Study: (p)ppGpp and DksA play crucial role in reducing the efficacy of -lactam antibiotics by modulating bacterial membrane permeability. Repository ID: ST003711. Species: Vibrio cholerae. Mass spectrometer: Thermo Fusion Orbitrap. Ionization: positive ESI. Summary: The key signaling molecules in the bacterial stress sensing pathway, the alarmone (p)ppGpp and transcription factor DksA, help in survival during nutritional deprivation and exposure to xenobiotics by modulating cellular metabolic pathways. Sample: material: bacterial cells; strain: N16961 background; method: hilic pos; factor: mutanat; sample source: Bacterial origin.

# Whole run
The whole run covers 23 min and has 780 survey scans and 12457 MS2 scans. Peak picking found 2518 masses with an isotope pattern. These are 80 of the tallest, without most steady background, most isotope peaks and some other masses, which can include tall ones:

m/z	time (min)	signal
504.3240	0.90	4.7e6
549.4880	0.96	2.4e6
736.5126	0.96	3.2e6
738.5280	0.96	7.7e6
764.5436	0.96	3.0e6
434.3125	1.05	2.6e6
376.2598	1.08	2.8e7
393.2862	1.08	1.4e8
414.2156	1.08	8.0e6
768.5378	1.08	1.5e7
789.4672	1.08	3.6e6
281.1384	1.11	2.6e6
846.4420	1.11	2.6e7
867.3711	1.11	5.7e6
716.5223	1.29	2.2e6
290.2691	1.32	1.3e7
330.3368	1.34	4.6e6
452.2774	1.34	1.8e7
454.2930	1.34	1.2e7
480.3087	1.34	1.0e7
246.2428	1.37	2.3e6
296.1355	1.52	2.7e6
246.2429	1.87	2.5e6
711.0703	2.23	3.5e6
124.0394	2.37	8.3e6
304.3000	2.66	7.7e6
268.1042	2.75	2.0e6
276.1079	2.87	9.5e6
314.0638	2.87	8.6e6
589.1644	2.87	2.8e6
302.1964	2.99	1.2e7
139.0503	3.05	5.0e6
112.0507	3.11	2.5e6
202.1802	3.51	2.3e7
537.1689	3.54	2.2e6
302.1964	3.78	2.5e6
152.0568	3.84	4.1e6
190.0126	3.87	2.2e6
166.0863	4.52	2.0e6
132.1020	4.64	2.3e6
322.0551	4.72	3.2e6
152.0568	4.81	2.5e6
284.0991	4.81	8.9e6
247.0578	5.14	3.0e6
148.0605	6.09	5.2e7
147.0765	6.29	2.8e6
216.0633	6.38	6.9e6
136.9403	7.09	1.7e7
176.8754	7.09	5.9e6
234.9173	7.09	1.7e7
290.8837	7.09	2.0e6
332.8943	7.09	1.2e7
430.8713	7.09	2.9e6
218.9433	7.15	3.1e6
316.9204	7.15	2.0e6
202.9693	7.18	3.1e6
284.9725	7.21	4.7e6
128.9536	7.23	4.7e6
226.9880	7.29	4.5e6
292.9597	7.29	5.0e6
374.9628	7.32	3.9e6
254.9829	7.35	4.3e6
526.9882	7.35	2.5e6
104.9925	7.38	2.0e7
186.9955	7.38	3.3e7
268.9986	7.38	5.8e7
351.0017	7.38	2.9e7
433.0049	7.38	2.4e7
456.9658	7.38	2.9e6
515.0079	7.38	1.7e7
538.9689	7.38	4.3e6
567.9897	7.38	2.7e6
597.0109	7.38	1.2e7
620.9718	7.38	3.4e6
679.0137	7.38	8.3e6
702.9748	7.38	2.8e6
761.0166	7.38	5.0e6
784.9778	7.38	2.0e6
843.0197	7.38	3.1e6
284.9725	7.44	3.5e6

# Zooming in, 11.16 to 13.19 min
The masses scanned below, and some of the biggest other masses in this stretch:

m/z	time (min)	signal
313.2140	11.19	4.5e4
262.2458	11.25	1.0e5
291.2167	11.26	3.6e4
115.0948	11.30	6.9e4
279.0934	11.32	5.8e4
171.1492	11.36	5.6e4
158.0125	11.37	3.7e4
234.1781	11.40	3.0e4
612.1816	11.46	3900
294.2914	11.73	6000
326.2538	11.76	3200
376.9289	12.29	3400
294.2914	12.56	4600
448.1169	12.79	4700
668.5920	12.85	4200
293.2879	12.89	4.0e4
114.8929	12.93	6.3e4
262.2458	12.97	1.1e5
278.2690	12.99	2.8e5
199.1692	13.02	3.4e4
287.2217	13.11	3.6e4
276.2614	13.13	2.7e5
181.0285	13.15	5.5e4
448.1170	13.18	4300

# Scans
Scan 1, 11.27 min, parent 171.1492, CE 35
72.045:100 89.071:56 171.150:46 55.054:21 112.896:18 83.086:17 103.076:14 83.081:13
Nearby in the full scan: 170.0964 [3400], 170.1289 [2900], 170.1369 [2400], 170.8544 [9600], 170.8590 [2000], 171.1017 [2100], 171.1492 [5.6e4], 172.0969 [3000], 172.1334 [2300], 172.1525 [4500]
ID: C9H19N2O+; most likely C9H18N2O as [M+H]+. No structure assigned.
Peak formulas, by exact mass: 55.054 C4H7+ (loss of C5H12N2O); 72.045 C3H6NO+ (loss of C6H13N); 83.086 C6H11+ (loss of C3H8N2O); 89.071 C3H9N2O+ (loss of C6H10); 171.150 C9H19N2O+ precursor
Chance of each structure for C9H18N2O [M+H]+: 3-Cyclohexyl-1,1-dimethylurea, CN(C)C(=O)NC1CCCCC1, p=0.14; other, p=0.86

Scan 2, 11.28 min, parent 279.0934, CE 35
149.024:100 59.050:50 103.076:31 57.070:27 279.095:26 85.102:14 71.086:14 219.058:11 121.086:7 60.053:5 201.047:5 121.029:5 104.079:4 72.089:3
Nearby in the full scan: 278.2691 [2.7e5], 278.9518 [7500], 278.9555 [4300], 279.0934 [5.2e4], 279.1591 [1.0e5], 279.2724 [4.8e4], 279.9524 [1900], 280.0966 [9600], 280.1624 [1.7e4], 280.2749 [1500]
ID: Best ion formula, uncertain: C18H16OP+. Some main peaks are unassigned, so the spectrum may be mixed. The spectrum may be mixed.

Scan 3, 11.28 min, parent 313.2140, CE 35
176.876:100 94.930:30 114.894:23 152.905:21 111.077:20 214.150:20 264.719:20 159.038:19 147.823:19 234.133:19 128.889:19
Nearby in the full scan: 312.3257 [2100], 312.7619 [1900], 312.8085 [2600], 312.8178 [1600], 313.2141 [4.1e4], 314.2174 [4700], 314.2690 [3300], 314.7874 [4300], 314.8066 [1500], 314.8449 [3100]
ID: Composition C16H34KO3+; not identified further. Another ion of the same compound would help confirm this. Some main peaks are unassigned, so the spectrum may be mixed.

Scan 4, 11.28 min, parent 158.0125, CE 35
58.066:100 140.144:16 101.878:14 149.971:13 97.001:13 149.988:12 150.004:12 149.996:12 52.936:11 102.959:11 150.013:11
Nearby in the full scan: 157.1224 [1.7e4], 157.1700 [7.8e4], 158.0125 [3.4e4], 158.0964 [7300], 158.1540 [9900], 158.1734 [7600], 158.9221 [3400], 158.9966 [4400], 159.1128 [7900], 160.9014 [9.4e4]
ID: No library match. Formula: undetermined.

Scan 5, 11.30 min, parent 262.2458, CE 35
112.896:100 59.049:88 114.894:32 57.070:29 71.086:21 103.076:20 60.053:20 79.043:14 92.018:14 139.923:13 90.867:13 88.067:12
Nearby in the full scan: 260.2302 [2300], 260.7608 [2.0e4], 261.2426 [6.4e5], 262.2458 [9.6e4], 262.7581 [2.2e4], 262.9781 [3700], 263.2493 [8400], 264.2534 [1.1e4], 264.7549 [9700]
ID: Composition C15H33O3+; not identified further. The selected precursor is its M+1 isotope peak.

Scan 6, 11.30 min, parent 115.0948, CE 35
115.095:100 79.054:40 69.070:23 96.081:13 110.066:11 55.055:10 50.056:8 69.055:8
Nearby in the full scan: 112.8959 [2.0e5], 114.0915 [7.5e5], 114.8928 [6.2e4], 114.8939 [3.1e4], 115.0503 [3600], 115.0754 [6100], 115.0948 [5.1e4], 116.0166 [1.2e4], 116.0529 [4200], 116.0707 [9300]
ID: Tentatively Caprolactam, OC1=NCCCCC1 (C6H11NO, [M+H]+). The selected precursor is its M+1 isotope peak. The spectrum may be mixed.

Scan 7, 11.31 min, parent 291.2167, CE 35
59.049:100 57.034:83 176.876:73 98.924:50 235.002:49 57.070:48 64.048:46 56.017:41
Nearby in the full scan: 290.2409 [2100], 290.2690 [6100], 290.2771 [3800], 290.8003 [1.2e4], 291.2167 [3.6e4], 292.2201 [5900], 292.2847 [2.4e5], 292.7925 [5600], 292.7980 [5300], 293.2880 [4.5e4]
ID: Best ion formula, uncertain: C15H31O5+. Some main peaks are unassigned, so the spectrum may be mixed.

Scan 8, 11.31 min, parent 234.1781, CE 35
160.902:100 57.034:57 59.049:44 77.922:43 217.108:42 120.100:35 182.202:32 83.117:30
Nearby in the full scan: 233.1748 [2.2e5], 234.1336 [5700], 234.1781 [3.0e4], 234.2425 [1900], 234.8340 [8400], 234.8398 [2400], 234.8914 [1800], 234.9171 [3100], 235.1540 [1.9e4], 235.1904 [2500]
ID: Composition C12H25O4+; not identified further. The selected precursor is its M+1 isotope peak.

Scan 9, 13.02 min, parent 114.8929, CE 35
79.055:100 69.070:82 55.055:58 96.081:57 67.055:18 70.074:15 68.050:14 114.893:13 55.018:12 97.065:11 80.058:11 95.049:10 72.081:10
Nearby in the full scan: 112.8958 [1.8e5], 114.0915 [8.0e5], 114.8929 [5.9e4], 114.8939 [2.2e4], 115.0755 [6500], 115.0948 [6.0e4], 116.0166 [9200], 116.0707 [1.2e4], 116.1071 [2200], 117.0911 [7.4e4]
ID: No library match. Formula: undetermined. The spectrum may be mixed.

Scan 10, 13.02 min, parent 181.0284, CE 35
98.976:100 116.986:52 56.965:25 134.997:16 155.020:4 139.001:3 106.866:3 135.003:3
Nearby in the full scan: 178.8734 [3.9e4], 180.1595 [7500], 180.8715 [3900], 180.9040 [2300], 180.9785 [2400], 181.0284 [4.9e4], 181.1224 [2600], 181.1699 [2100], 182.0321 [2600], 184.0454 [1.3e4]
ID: Reads as inorganic or metal-containing ion.

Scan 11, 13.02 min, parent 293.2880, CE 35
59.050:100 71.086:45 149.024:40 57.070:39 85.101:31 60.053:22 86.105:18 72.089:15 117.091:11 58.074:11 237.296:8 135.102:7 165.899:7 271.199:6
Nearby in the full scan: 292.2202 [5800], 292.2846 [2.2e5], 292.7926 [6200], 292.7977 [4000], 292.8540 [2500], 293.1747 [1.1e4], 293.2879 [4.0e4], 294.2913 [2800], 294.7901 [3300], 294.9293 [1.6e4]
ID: C16H38NO3+; most likely C16H34O3 as [M+NH4]+. No structure assigned. The selected precursor is its M+1 isotope peak.

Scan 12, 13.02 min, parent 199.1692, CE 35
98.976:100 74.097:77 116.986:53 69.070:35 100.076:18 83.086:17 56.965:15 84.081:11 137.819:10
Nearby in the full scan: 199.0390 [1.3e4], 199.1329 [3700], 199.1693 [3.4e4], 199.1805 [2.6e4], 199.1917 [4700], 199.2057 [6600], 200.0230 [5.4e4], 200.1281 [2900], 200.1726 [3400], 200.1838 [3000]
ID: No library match. Formula: undetermined. The spectrum may be mixed.

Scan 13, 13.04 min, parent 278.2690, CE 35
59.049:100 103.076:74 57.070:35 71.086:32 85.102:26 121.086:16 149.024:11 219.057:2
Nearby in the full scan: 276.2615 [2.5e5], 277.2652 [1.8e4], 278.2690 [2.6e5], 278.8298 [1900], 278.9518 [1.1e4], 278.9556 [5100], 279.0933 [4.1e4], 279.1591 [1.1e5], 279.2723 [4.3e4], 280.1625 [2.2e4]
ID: [M+NH4]+ of C15H32O3; a weak lead is 1-[2-(2-methoxyethoxy)ethoxy]decane, CCCCCCCCCCOCCOCCOC or something close to it. Likely class: Organooxygen compounds.
Peak formulas, by exact mass: 57.070 C4H9+; 59.049 C3H7O+; 71.086 C5H11+; 85.102 C6H13+; 103.076 C5H11O2+; 121.086 C5H13O3+ (loss of C10H23N)

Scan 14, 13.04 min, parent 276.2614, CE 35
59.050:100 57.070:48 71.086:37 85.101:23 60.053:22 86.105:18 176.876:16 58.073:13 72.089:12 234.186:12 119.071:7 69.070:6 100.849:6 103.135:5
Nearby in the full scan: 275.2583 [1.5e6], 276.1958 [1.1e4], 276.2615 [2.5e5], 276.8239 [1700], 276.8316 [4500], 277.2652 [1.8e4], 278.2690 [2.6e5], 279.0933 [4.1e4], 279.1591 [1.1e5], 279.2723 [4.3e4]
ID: C16H35O3+; most likely C16H34O3 as [M+H]+. No structure assigned. The selected precursor is its M+1 isotope peak.

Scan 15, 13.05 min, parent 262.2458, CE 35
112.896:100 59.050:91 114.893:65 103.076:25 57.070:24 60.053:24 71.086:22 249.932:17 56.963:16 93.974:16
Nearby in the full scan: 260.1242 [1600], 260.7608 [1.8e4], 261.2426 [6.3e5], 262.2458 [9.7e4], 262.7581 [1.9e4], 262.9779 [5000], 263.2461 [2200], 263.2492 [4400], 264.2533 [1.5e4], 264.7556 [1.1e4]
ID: Composition C15H33O3+; not identified further. The selected precursor is its M+1 isotope peak.

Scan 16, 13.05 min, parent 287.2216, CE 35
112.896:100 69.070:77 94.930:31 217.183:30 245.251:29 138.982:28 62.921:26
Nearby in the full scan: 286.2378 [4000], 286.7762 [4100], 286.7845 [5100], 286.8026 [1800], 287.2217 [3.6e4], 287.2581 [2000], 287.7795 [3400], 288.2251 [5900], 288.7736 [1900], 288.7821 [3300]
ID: Best ion formula, uncertain: C16H31O4+. A better scan would help confirm this. Some main peaks are unassigned, so the spectrum may be mixed.

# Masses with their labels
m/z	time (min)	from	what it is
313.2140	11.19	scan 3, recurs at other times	probably C16H34KO3+ (the spectrum may be mixed) (perhaps background, or a peak's tail)
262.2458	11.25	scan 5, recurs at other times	perhaps an isotope peak of C15H33O3+ (perhaps background, or a peak's tail)
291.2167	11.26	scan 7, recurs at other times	tentatively C15H31O5+ (the spectrum may be mixed) (perhaps background, or a peak's tail)
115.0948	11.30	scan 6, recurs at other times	perhaps an isotope peak of C6H12NO+ (perhaps background, or a peak's tail)
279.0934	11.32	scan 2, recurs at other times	tentatively C18H16OP+ (the spectrum may be mixed) (perhaps background, or a peak's tail)
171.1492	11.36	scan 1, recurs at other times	probably C9H18N2O [M+H]+ (perhaps background, or a peak's tail)
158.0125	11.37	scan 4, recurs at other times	unknown (perhaps background, or a peak's tail)
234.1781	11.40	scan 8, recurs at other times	perhaps an isotope peak of C12H25O4+ (perhaps background, or a peak's tail)
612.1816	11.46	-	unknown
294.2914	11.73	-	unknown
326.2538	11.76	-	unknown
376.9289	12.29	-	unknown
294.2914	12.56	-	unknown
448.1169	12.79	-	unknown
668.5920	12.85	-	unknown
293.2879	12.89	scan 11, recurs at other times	perhaps an isotope peak of C16H38NO3+ (perhaps background, or a peak's tail)
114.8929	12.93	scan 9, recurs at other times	unknown (perhaps background, or a peak's tail)
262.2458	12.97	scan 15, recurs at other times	perhaps an isotope peak of C15H33O3+ (perhaps background, or a peak's tail)
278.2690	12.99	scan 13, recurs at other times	tentatively 1-[2-(2-methoxyethoxy)ethoxy]decane or an isomer, C15H32O3 [M+NH4]+, usually a lab contaminant (perhaps background, or a peak's tail)
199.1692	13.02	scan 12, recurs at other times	unknown (perhaps background, or a peak's tail)
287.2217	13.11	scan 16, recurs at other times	tentatively C16H31O4+ (the spectrum may be mixed) (perhaps background, or a peak's tail)
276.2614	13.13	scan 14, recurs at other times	perhaps an isotope peak of C16H35O3+ (perhaps background, or a peak's tail)
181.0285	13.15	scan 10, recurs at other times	probably an inorganic or metal-containing ion (perhaps background, or a peak's tail)
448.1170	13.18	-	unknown